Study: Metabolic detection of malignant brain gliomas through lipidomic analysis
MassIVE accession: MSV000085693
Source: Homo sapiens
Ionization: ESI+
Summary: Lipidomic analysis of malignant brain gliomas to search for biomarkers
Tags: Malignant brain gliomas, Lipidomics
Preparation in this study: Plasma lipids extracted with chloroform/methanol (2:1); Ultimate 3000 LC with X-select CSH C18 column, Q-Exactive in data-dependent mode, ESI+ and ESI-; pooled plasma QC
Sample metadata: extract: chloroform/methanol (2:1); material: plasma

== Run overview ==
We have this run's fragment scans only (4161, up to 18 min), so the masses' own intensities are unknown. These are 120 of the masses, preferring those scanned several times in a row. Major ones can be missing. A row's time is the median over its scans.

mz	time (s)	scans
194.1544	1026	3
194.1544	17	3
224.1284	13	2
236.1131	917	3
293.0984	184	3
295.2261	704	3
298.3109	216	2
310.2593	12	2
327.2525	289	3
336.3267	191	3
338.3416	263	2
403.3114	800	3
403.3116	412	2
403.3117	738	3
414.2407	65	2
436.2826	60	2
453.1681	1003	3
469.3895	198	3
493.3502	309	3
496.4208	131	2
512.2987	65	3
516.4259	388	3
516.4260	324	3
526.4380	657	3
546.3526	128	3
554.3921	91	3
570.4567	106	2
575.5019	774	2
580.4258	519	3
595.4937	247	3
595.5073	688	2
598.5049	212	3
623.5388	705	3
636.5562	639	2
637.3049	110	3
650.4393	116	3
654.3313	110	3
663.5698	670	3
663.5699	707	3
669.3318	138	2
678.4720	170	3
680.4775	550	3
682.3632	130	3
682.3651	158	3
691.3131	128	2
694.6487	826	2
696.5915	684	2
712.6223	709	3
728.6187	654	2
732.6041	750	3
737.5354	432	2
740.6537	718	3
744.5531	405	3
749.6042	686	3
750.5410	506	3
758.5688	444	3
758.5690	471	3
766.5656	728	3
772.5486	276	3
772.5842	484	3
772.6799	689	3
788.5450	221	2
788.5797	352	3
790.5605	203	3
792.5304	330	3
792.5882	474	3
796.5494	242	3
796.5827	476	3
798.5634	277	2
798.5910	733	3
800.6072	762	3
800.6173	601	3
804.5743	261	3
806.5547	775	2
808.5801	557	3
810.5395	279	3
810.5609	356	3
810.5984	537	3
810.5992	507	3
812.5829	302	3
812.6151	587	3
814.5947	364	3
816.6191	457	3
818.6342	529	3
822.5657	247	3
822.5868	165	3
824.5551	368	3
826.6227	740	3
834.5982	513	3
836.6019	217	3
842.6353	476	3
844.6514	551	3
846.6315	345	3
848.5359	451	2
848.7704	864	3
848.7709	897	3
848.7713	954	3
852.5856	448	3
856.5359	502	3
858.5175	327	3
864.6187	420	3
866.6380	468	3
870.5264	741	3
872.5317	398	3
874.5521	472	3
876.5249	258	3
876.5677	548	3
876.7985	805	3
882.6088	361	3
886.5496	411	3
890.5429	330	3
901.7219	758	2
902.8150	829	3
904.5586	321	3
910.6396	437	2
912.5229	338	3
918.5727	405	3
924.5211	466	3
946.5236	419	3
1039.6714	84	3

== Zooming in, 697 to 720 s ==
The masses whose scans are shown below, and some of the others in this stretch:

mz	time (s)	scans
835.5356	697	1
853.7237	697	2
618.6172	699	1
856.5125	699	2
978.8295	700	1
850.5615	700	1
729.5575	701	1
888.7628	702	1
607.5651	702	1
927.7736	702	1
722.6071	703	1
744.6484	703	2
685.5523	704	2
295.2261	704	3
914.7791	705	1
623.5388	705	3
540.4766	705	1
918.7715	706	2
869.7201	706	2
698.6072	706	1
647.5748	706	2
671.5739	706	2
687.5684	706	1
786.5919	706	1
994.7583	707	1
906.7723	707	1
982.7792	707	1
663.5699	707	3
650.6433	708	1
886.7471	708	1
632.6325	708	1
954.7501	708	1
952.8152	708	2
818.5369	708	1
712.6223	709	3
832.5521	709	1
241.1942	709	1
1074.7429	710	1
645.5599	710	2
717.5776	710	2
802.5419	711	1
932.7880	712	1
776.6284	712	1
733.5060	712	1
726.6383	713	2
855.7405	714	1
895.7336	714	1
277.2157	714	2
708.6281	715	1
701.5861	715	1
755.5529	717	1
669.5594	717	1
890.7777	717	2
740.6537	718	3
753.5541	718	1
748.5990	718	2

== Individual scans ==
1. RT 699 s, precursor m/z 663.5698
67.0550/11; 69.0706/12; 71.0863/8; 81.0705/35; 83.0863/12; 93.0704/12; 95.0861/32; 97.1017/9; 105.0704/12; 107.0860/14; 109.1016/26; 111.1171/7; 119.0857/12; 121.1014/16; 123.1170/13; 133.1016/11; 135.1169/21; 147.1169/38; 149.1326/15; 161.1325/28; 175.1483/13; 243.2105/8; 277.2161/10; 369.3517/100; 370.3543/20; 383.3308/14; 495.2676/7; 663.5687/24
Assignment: C45H75O3+; most likely C45H74O3 as [M+H]+. No structure assigned. Likely class: Steroids and steroid derivatives.
Peak assignments:
  67.0550: C5H7+
  69.0706: C5H9+
  71.0863: C5H11+
  81.0705: C6H9+
  83.0863: C6H11+
  93.0704: C7H9+
  95.0861: C7H11+
  97.1017: C7H13+
  105.0704: C8H9+
  107.0860: C8H11+
  109.1016: C8H13+
  111.1171: C8H15+
  119.0857: C9H11+
  121.1014: C9H13+
  123.1170: C9H15+
  133.1016: C10H13+
  135.1169: C10H15+
  147.1169: C11H15+
  149.1326: C11H17+
  161.1325: C12H17+
  175.1483: C13H19+
  243.2105: C18H27+
  277.2161: C18H29O2+
  369.3517: C27H45+
  383.3308: C27H43O+
  663.5687: C45H75O3+ (precursor)

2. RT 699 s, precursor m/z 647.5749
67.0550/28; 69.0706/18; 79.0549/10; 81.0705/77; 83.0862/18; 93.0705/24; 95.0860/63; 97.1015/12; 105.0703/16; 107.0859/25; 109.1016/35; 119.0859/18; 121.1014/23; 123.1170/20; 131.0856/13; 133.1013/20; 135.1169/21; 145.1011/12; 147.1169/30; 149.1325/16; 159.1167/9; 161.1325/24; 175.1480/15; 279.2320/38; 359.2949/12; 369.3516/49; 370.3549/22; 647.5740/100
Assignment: A weak lead: CE 18:3, C45H74O2, [M+H]+.
Peak assignments:
  67.0550: C5H7+
  69.0706: C5H9+
  79.0549: C6H7+
  81.0705: C6H9+
  83.0862: C6H11+
  93.0705: C7H9+
  95.0860: C7H11+
  97.1015: C7H13+
  105.0703: C8H9+
  107.0859: C8H11+
  109.1016: C8H13+
  119.0859: C9H11+
  121.1014: C9H13+
  123.1170: C9H15+
  131.0856: C10H11+
  133.1013: C10H13+
  135.1169: C10H15+
  145.1011: C11H13+
  147.1169: C11H15+
  149.1325: C11H17+
  159.1167: C12H15+
  161.1325: C12H17+
  175.1480: C13H19+
  279.2320: C18H31O2+
  359.2949: C24H39O2+
  369.3516: C27H45+
  647.5740: C45H75O2+ (precursor)

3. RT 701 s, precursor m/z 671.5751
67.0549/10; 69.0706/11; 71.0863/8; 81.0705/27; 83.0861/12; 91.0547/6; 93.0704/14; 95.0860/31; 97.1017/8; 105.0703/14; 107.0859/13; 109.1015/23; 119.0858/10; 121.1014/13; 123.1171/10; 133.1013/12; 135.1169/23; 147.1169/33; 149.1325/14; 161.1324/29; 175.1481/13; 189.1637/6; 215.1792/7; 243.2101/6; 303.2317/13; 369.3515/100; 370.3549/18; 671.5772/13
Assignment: Small ions: 149.1325 C11H17+, 147.1169 C11H15+, 135.1169 C10H15+, 133.1013 C10H13+, 123.1171 C9H15+, 121.1014 C9H13+, 119.0858 C9H11+, 109.1015 C8H13+, 107.0859 C8H11+, 105.0703 C8H9+, 97.1017 C7H13+, 95.0860 C7H11+, 93.0704 C7H9+, 91.0547 C7H7+, 83.0861 C6H11+, 81.0705 C6H9+, 71.0863 C5H11+, 69.0706 C5H9+, 67.0549 C5H7+. Formula candidates: C47H75O2+ 0.48.

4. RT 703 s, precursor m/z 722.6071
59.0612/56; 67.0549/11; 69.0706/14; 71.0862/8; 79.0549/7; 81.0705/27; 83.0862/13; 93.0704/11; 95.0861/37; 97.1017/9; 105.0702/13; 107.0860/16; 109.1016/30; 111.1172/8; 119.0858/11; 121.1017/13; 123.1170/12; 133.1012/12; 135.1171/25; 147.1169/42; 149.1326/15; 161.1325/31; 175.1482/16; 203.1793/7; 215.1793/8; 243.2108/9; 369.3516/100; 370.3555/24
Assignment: Likely the lipid CE 20:4;O2 (C47H76O4, [M+NH4]+).
Peak assignments:
  67.0549: C5H7+
  69.0706: C5H9+
  71.0862: C5H11+
  79.0549: C6H7+
  81.0705: C6H9+
  83.0862: C6H11+
  93.0704: C7H9+
  95.0861: C7H11+
  97.1017: C7H13+
  105.0702: C8H9+
  107.0860: C8H11+
  109.1016: C8H13+
  111.1172: C8H15+
  119.0858: C9H11+
  121.1017: C9H13+
  123.1170: C9H15+
  133.1012: C10H13+
  135.1171: C10H15+
  147.1169: C11H15+
  149.1326: C11H17+
  161.1325: C12H17+
  175.1482: C13H19+
  203.1793: C15H23+
  215.1793: C16H23+
  243.2108: C18H27+
  369.3516: C27H45+

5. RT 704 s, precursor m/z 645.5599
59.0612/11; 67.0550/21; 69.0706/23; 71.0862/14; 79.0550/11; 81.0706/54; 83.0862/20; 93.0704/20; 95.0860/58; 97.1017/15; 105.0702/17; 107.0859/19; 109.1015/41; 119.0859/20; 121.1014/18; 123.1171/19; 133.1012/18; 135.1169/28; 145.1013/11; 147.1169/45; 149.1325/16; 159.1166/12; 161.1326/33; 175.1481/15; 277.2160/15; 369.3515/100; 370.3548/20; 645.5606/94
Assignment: Appears at about the same time as scan 1, and the two masses fit one molecule, C45H74O3, as [M+H]+ there and [M+H-H2O]+ here. Without that clue: Likely the lipid CE 18:4 (C45H72O2, [M+H]+). A better scan would help confirm this.
Peak assignments:
  67.0550: C5H7+
  69.0706: C5H9+
  71.0862: C5H11+
  79.0550: C6H7+
  81.0706: C6H9+
  83.0862: C6H11+
  93.0704: C7H9+
  95.0860: C7H11+
  97.1017: C7H13+
  105.0702: C8H9+
  107.0859: C8H11+
  109.1015: C8H13+
  119.0859: C9H11+
  121.1014: C9H13+
  123.1171: C9H15+
  133.1012: C10H13+
  135.1169: C10H15+
  145.1013: C11H13+
  147.1169: C11H15+
  149.1325: C11H17+
  159.1166: C12H15+
  161.1326: C12H17+
  175.1481: C13H19+
  277.2160: C18H29O2+
  369.3515: C27H45+
  645.5606: C45H73O2+ (precursor)

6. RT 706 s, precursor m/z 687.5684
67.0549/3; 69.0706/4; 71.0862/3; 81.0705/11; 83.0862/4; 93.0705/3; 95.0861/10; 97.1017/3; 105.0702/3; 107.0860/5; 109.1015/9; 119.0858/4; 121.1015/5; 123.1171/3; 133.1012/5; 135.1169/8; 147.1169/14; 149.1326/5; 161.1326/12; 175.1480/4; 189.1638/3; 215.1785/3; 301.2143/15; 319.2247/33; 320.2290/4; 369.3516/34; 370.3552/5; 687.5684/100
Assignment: Appears at about the same time as scan 4, and the two masses fit one molecule, C47H76O4, as [M+NH4]+ there and [M+H-H2O]+ here. From this scan alone: Tentative composition C45H76NaO3+.
Peak assignments:
  67.0549: C5H7+
  69.0706: C5H9+
  71.0862: C5H11+
  81.0705: C6H9+
  83.0862: C6H11+
  93.0705: C7H9+
  95.0861: C7H11+
  97.1017: C7H13+
  105.0702: C8H9+
  107.0860: C8H11+
  109.1015: C8H13+
  119.0858: C9H11+
  121.1015: C9H13+
  123.1171: C9H15+
  133.1012: C10H13+
  135.1169: C10H15+
  147.1169: C11H15+
  149.1326: C11H17+
  161.1326: C12H17+
  175.1480: C13H19+
  189.1638: C14H21+
  301.2143: C18H30NaO2+
  319.2247: C18H32NaO3+
  687.5684: C45H76NaO3+ (precursor)

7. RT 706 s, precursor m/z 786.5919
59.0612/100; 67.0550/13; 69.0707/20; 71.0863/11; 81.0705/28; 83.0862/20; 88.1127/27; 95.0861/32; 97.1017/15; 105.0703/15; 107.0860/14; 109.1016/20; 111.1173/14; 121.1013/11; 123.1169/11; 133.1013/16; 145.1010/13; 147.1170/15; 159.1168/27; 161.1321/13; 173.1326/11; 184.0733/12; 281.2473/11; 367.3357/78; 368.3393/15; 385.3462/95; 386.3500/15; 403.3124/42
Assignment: Small ions: 147.1170 C11H15+, 133.1013 C10H13+, 123.1169 C9H15+, 121.1013 C9H13+, 111.1173 C8H15+, 109.1016 C8H13+, 107.0860 C8H11+, 105.0703 C8H9+, 97.1017 C7H13+, 95.0861 C7H11+, 88.1127 C5H14N+, 83.0862 C6H11+, 81.0705 C6H9+, 71.0863 C5H11+, 69.0707 C5H9+, 67.0550 C5H7+, 59.0612 C2H7N2+.

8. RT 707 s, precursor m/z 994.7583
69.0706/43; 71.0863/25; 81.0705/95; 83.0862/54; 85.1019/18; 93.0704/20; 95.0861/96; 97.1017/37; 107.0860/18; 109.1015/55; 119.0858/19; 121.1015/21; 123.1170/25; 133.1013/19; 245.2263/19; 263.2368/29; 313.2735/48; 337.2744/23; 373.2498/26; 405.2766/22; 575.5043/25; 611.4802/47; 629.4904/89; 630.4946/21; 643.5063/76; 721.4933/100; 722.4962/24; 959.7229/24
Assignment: Neutral losses: H2O + NH3 to 959.7229. Small ions: 133.1013 C10H13+, 123.1170 C9H15+, 121.1015 C9H13+, 119.0858 C9H11+, 109.1015 C8H13+, 107.0860 C8H11+, 97.1017 C7H13+, 95.0861 C7H11+, 93.0704 C7H9+, 85.1019 C6H13+, 83.0862 C6H11+, 81.0705 C6H9+, 71.0863 C5H11+, 69.0706 C5H9+.

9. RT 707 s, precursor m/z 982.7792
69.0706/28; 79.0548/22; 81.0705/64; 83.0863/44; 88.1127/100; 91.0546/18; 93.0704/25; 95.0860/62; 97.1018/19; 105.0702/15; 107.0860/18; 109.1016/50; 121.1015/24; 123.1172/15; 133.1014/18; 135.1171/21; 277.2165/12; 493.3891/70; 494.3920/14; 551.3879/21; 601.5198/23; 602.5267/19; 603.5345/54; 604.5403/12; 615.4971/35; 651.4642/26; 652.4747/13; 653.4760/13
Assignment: Small ions: 135.1171 C10H15+, 133.1014 C10H13+, 123.1172 C9H15+, 121.1015 C9H13+, 109.1016 C8H13+, 107.0860 C8H11+, 105.0702 C8H9+, 97.1018 C7H13+, 95.0860 C7H11+, 93.0704 C7H9+, 91.0546 C7H7+, 88.1127 C5H14N+, 83.0863 C6H11+, 81.0705 C6H9+, 79.0548 C6H7+, 69.0706 C5H9+. Often a marker: 91.0546 (benzyl or tropylium); isomers are possible.

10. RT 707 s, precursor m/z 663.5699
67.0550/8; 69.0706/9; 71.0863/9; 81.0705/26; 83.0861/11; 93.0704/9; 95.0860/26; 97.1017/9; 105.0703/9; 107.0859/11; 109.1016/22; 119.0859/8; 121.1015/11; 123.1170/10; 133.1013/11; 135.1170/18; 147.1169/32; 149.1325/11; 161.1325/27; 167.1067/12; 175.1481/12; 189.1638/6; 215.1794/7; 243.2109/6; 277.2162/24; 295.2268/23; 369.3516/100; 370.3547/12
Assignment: Tentatively CCCc1oc(CCCCCCCCC(=O)OC2CCC3(C)C(=CCC4C3CCC3(C)C(C(C)CCCC(C)C)CCC43)C2)c(C)c1C or a related isomer (C45H74O3, [M+H]+). Likely class: Steroids and steroid derivatives.
Peak assignments:
  67.0550: C5H7+
  69.0706: C5H9+
  71.0863: C5H11+
  81.0705: C6H9+
  83.0861: C6H11+
  93.0704: C7H9+
  95.0860: C7H11+
  97.1017: C7H13+
  105.0703: C8H9+
  107.0859: C8H11+
  109.1016: C8H13+
  119.0859: C9H11+
  121.1015: C9H13+
  123.1170: C9H15+
  133.1013: C10H13+
  135.1170: C10H15+
  147.1169: C11H15+
  149.1325: C11H17+
  161.1325: C12H17+
  167.1067: C10H15O2+
  175.1481: C13H19+
  189.1638: C14H21+
  215.1794: C16H23+
  243.2109: C18H27+
  277.2162: C18H29O2+
  295.2268: C18H31O3+
  369.3516: C27H45+

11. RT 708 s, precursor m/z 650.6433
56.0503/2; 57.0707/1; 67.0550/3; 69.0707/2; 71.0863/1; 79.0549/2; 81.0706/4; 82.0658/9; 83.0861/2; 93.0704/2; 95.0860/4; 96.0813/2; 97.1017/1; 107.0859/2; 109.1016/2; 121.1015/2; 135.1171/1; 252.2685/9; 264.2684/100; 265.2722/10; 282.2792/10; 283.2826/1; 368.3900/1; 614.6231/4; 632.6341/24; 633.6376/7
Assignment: ceramide; Cer 18:1;O2/24:0; C42H83NO3; [M+H]+.
Peak assignments:
  81.0706: C6H9+
  82.0658: C5H8N+
  95.0860: C7H11+
  252.2685: C17H34N+
  264.2684: C18H34N+
  282.2792: C18H36NO+
  614.6231: C42H80NO+ (loss of 2 H2O)
  632.6341: C42H82NO2+ (loss of H2O)

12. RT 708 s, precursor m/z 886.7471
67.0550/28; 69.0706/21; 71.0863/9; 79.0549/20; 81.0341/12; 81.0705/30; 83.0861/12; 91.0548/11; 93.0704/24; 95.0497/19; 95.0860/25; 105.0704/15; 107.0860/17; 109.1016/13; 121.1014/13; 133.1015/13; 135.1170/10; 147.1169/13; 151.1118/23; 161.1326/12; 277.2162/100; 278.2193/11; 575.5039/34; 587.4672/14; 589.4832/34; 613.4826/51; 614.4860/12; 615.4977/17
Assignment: Tentative composition C55H100NO7+.
Peak assignments:
  67.0550: C5H7+
  69.0706: C5H9+
  71.0863: C5H11+
  79.0549: C6H7+
  81.0341: C5H5O+
  81.0705: C6H9+
  83.0861: C6H11+
  91.0548: C7H7+
  93.0704: C7H9+
  95.0497: C6H7O+
  95.0860: C7H11+
  105.0704: C8H9+
  107.0860: C8H11+
  109.1016: C8H13+
  121.1014: C9H13+
  133.1015: C10H13+
  135.1170: C10H15+
  147.1169: C11H15+
  151.1118: C10H15O+
  161.1326: C12H17+
  277.2162: C18H29O2+
  575.5039: C37H67O4+
  587.4672: C37H63O5+
  589.4832: C37H65O5+
  613.4826: C39H65O5+
  615.4977: C39H67O5+

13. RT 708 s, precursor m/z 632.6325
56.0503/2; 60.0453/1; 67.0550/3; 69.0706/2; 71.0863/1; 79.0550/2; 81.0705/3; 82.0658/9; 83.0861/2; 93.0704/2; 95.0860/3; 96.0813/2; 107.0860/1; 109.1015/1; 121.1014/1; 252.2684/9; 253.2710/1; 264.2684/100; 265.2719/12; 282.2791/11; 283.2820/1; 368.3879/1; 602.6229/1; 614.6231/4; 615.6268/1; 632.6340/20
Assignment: Elutes with scan 11, and the two masses fit one molecule, C42H83NO3, as [M+H]+ there and [M+H-H2O]+ here. That would make the ion C42H82NO2+.
Peak assignments:
  82.0658: C5H8N+
  252.2684: C17H34N+
  264.2684: C18H34N+
  282.2791: C18H36NO+
  632.6340: C42H82NO2+ (precursor)

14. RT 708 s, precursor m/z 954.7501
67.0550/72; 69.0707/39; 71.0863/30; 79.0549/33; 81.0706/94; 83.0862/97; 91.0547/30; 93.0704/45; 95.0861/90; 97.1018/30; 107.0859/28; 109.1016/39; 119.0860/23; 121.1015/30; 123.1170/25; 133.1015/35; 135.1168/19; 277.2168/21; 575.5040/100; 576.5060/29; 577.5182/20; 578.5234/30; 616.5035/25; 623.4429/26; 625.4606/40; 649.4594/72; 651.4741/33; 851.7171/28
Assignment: Small ions: 133.1015 C10H13+, 123.1170 C9H15+, 121.1015 C9H13+, 119.0860 C9H11+, 109.1016 C8H13+, 107.0859 C8H11+, 97.1018 C7H13+, 95.0861 C7H11+, 93.0704 C7H9+, 91.0547 C7H7+, 83.0862 C6H11+, 81.0706 C6H9+, 79.0549 C6H7+, 71.0863 C5H11+, 69.0707 C5H9+, 67.0550 C5H7+. Often a marker: 91.0547 (benzyl or tropylium); isomers are possible.

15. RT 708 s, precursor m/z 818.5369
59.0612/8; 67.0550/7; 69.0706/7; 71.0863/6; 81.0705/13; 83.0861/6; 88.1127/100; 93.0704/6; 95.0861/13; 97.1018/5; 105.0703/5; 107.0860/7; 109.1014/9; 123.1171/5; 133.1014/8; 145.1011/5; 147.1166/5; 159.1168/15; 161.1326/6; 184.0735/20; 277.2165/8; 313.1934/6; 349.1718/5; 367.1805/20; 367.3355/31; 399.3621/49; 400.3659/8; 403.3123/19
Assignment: Small ions: 161.1326 C12H17+, 133.1014 C10H13+, 123.1171 C9H15+, 109.1014 C8H13+, 107.0860 C8H11+, 105.0703 C8H9+, 97.1018 C7H13+, 95.0861 C7H11+, 93.0704 C7H9+, 88.1127 C5H14N+, 83.0861 C6H11+, 81.0705 C6H9+, 71.0863 C5H11+, 69.0706 C5H9+, 67.0550 C5H7+, 59.0612 C2H7N2+.

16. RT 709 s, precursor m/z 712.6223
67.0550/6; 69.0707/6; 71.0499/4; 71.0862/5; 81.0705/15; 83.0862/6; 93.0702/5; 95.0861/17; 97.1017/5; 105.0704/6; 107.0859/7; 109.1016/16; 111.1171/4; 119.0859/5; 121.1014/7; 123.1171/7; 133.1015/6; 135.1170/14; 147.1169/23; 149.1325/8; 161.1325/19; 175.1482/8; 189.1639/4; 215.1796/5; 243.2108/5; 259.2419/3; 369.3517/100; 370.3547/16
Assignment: Tentatively CCCCCCCCC=CCCCCCCCC(=O)OC(=O)OC1CCC2(C)C(=CCC3C2CCC2(C)C(C(C)CCCC(C)C)CCC32)C1 or a related isomer (C46H78O4, [M+NH4]+). Likely class: Steroids and steroid derivatives.
Peak assignments:
  67.0550: C5H7+
  69.0707: C5H9+
  71.0499: C4H7O+
  71.0862: C5H11+
  81.0705: C6H9+
  83.0862: C6H11+
  93.0702: C7H9+
  95.0861: C7H11+
  97.1017: C7H13+
  105.0704: C8H9+
  107.0859: C8H11+
  109.1016: C8H13+
  111.1171: C8H15+
  119.0859: C9H11+
  121.1014: C9H13+
  123.1171: C9H15+
  133.1015: C10H13+
  135.1170: C10H15+
  147.1169: C11H15+
  149.1325: C11H17+
  161.1325: C12H17+
  175.1482: C13H19+
  189.1639: C14H21+
  215.1796: C16H23+
  243.2108: C18H27+
  369.3517: C27H45+

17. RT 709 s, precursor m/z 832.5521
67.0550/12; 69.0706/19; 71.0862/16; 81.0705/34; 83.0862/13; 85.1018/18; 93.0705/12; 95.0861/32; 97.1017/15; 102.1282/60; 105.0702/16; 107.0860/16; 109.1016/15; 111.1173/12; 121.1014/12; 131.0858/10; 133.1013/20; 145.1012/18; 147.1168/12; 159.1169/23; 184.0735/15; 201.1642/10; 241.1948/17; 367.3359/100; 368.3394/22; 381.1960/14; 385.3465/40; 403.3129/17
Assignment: Small ions: 145.1012 C11H13+, 133.1013 C10H13+, 131.0858 C10H11+, 121.1014 C9H13+, 111.1173 C8H15+, 109.1016 C8H13+, 107.0860 C8H11+, 105.0702 C8H9+, 102.1282 C6H16N+, 97.1017 C7H13+, 95.0861 C7H11+, 93.0705 C7H9+, 85.1018 C6H13+, 83.0862 C6H11+, 81.0705 C6H9+, 71.0862 C5H11+, 69.0706 C5H9+, 67.0550 C5H7+.

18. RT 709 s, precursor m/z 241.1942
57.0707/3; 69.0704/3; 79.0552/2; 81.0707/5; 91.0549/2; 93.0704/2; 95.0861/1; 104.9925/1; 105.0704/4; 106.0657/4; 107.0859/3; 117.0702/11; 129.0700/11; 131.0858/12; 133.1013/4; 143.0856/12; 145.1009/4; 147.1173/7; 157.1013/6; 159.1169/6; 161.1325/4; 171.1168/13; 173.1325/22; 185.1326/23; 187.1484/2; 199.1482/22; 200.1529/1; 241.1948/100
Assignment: Ion formula C18H25+; adduct and structure open.
Peak assignments:
  57.0707: C4H9+ (loss of C14H16)
  69.0704: C5H9+ (loss of C13H16)
  79.0552: C6H7+ (loss of C12H18)
  81.0707: C6H9+ (loss of C12H16)
  91.0549: C7H7+ (loss of C11H18)
  93.0704: C7H9+ (loss of C11H16)
  95.0861: C7H11+ (loss of C11H14)
  105.0704: C8H9+ (loss of C10H16)
  107.0859: C8H11+ (loss of C10H14)
  117.0702: C9H9+ (loss of C9H16)
  129.0700: C10H9+ (loss of C8H16)
  131.0858: C10H11+ (loss of C8H14)
  133.1013: C10H13+ (loss of C8H12)
  143.0856: C11H11+ (loss of C7H14)
  145.1009: C11H13+ (loss of C7H12)
  147.1173: C11H15+ (loss of C7H10)
  157.1013: C12H13+ (loss of C6H12)
  159.1169: C12H15+ (loss of C6H10)
  161.1325: C12H17+ (loss of C6H8)
  171.1168: C13H15+ (loss of C5H10)
  173.1325: C13H17+ (loss of C5H8)
  185.1326: C14H17+ (loss of C4H8)
  187.1484: C14H19+ (loss of C4H6)
  199.1482: C15H19+ (loss of C3H6)
  241.1948: C18H25+ (precursor)

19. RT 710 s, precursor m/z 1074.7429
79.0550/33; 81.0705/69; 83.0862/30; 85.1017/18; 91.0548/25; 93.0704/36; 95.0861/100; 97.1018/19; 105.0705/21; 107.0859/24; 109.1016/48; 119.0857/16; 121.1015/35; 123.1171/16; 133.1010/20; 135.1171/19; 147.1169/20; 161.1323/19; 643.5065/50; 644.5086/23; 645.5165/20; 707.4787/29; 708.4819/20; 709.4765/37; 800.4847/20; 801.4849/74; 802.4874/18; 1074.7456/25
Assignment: Small ions: 147.1169 C11H15+, 135.1171 C10H15+, 123.1171 C9H15+, 121.1015 C9H13+, 119.0857 C9H11+, 109.1016 C8H13+, 107.0859 C8H11+, 105.0705 C8H9+, 97.1018 C7H13+, 95.0861 C7H11+, 93.0704 C7H9+, 91.0548 C7H7+, 85.1017 C6H13+, 83.0862 C6H11+, 81.0705 C6H9+, 79.0550 C6H7+. Often a marker: 91.0548 (benzyl or tropylium); isomers are possible.

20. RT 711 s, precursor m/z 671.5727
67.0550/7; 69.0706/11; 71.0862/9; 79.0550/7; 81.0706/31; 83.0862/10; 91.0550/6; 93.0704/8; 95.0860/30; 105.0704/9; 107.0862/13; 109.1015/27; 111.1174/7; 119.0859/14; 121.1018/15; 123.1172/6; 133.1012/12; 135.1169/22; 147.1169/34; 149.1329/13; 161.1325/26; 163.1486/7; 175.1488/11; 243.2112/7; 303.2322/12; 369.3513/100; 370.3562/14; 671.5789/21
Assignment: Small ions: 163.1486 C12H19+, 149.1329 C11H17+, 147.1169 C11H15+, 135.1169 C10H15+, 133.1012 C10H13+, 123.1172 C9H15+, 121.1018 C9H13+, 119.0859 C9H11+, 111.1174 C8H15+, 109.1015 C8H13+, 107.0862 C8H11+, 105.0704 C8H9+, 95.0860 C7H11+, 93.0704 C7H9+, 91.0550 C7H7+, 83.0862 C6H11+, 81.0706 C6H9+, 79.0550 C6H7+, 71.0862 C5H11+, 69.0706 C5H9+, 67.0550 C5H7+. Formula candidates: C47H75O2+ 0.16; C42H75N2O4+ 0.08.

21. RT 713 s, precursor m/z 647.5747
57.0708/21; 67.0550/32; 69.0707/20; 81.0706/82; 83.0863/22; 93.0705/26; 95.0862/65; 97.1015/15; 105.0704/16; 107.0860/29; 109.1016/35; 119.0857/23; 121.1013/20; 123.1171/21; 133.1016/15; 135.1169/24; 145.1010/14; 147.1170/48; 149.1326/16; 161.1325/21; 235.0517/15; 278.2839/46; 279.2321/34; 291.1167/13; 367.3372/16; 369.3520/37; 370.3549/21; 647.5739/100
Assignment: A weak lead: CE 18:3, C45H74O2, [M+H]+.
Peak assignments:
  57.0708: C4H9+
  67.0550: C5H7+
  69.0707: C5H9+
  81.0706: C6H9+
  83.0863: C6H11+
  93.0705: C7H9+
  95.0862: C7H11+
  97.1015: C7H13+
  105.0704: C8H9+
  107.0860: C8H11+
  109.1016: C8H13+
  119.0857: C9H11+
  121.1013: C9H13+
  123.1171: C9H15+
  133.1016: C10H13+
  135.1169: C10H15+
  145.1010: C11H13+
  147.1170: C11H15+
  149.1326: C11H17+
  161.1325: C12H17+
  279.2321: C18H31O2+
  367.3372: C27H43+
  369.3520: C27H45+
  647.5739: C45H75O2+ (precursor)

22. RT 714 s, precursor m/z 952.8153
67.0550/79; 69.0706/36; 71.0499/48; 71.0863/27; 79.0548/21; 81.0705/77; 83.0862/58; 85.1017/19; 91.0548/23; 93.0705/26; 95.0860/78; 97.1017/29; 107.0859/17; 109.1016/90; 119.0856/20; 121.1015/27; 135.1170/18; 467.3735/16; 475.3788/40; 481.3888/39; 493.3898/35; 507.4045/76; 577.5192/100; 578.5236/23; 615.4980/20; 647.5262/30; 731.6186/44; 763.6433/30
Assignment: Small ions: 135.1170 C10H15+, 121.1015 C9H13+, 119.0856 C9H11+, 109.1016 C8H13+, 107.0859 C8H11+, 97.1017 C7H13+, 95.0860 C7H11+, 93.0705 C7H9+, 91.0548 C7H7+, 85.1017 C6H13+, 83.0862 C6H11+, 81.0705 C6H9+, 79.0548 C6H7+, 71.0863 C5H11+, 69.0706 C5H9+, 67.0550 C5H7+. Often a marker: 91.0548 (benzyl or tropylium); isomers are possible.

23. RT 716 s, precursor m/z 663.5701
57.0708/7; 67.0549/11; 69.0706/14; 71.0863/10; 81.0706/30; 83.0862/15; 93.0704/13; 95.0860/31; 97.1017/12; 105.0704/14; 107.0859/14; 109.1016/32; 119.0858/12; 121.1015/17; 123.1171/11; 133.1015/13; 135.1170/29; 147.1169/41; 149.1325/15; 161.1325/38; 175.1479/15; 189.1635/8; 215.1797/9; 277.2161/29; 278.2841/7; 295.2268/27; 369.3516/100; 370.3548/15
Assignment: C45H75O3+; most likely C45H74O3 as [M+H]+. No structure assigned. Likely class: Steroids and steroid derivatives.
Peak assignments:
  57.0708: C4H9+
  67.0549: C5H7+
  69.0706: C5H9+
  71.0863: C5H11+
  81.0706: C6H9+
  83.0862: C6H11+
  93.0704: C7H9+
  95.0860: C7H11+
  97.1017: C7H13+
  105.0704: C8H9+
  107.0859: C8H11+
  109.1016: C8H13+
  119.0858: C9H11+
  121.1015: C9H13+
  123.1171: C9H15+
  133.1015: C10H13+
  135.1170: C10H15+
  147.1169: C11H15+
  149.1325: C11H17+
  161.1325: C12H17+
  175.1479: C13H19+
  189.1635: C14H21+
  215.1797: C16H23+
  277.2161: C18H29O2+
  295.2268: C18H31O3+
  369.3516: C27H45+

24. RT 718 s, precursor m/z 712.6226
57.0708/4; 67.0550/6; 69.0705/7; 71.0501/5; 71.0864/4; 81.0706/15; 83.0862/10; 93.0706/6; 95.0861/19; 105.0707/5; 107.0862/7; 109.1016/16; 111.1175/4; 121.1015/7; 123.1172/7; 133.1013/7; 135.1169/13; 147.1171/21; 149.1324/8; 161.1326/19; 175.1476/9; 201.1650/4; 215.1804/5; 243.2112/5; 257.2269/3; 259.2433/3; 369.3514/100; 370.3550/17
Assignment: Tentatively CCCCCCCCC=CCCCCCCCC(=O)OC(=O)OC1CCC2(C)C(=CCC3C2CCC2(C)C(C(C)CCCC(C)C)CCC32)C1 or a related isomer (C46H78O4, [M+NH4]+). Likely class: Steroids and steroid derivatives.
Peak assignments:
  67.0550: C5H7+
  69.0705: C5H9+
  71.0501: C4H7O+
  81.0706: C6H9+
  83.0862: C6H11+
  93.0706: C7H9+
  95.0861: C7H11+
  105.0707: C8H9+
  107.0862: C8H11+
  109.1016: C8H13+
  111.1175: C8H15+
  121.1015: C9H13+
  123.1172: C9H15+
  133.1013: C10H13+
  135.1169: C10H15+
  147.1171: C11H15+
  149.1324: C11H17+
  161.1326: C12H17+
  175.1476: C13H19+
  215.1804: C16H23+
  243.2112: C18H27+
  369.3514: C27H45+

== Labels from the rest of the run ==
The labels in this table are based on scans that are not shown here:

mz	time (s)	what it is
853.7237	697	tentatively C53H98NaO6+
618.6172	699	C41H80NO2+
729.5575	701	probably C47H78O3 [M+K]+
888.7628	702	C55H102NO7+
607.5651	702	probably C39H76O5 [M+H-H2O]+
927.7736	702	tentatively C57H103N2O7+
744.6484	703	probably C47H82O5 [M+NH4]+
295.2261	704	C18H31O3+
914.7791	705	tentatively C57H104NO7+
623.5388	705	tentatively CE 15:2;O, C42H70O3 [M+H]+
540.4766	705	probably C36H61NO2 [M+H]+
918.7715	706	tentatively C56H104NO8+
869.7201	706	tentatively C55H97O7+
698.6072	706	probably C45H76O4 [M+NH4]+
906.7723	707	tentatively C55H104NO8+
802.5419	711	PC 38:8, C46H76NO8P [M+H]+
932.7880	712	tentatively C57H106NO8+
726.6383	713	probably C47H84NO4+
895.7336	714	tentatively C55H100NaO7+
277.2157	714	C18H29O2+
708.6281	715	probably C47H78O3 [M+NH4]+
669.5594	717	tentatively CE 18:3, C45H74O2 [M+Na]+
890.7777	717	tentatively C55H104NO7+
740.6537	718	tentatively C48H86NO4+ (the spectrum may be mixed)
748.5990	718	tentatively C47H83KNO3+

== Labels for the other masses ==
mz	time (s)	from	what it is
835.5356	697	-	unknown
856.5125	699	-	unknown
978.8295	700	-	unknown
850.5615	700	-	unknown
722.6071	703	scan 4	likely CE 20:4;O2, C47H76O4 [M+NH4]+
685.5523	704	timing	probably [M+Na]+ of the molecule that gives 663.5699 (C45H74O3)
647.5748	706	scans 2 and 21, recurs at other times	tentatively CE 18:3, C45H74O2 [M+H]+ (perhaps background, or a peak's tail)
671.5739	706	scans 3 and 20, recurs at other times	unknown (perhaps background, or a peak's tail)
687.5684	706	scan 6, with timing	tentatively C45H76NaO3+, though it may just be [M+H-H2O]+ of the molecule that gives 722.6071 (likely CE 20:4;O2)
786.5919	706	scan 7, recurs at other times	unknown (perhaps background, or a peak's tail)
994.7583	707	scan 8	unknown
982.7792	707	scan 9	unknown
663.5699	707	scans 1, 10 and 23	tentatively CCCc1oc(CCCCCCCCC(=O)OC2CCC3(C)C(=CCC4C3CCC3(C)C(C(C)CCCC(C)C)CCC43)C2)c(C)c1C or an isomer, C45H74O3 [M+H]+
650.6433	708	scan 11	Cer 18:1;O2/24:0, C42H83NO3 [M+H]+
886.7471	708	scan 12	tentatively C55H100NO7+
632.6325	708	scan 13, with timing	probably [M+H-H2O]+ of the molecule that gives 650.6433 (Cer 18:1;O2/24:0)
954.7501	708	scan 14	unknown
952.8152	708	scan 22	unknown
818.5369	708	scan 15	unknown
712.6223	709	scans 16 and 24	tentatively CCCCCCCCC=CCCCCCCCC(=O)OC(=O)OC1CCC2(C)C(=CCC3C2CCC2(C)C(C(C)CCCC(C)C)CCC32)C1 or an isomer, C46H78O4 [M+NH4]+
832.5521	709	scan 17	unknown
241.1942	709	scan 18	C18H25+
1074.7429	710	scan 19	unknown
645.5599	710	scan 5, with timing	likely CE 18:4, C45H72O2 [M+H]+, though it may just be [M+H-H2O]+ of the molecule that gives 663.5699 (C45H74O3)
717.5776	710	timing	probably [M+Na]+ of the molecule that gives 712.6223 (C46H78O4)
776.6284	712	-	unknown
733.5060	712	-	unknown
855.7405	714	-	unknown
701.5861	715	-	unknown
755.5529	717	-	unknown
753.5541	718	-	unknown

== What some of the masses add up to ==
- At 707 s, 2 masses probably come from one molecule, tentatively CCCc1oc(CCCCCCCCC(=O)OC2CCC3(C)C(=CCC4C3CCC3(C)C(C(C)CCCC(C)C)CCC43)C2)c(C)c1C or an isomer (C45H74O3): 663.5699 [M+H]+ and 685.5523 [M+Na]+.
- At 708 s, 2 masses probably come from one molecule, Cer 18:1;O2/24:0 (C42H83NO3): 650.6433 [M+H]+ and 632.6325 [M+H-H2O]+.
- At 709 s, 2 masses probably come from one molecule, tentatively CCCCCCCCC=CCCCCCCCC(=O)OC(=O)OC1CCC2(C)C(=CCC3C2CCC2(C)C(C(C)CCCC(C)C)CCC32)C1 or an isomer (C46H78O4): 712.6223 [M+NH4]+ and 717.5776 [M+Na]+.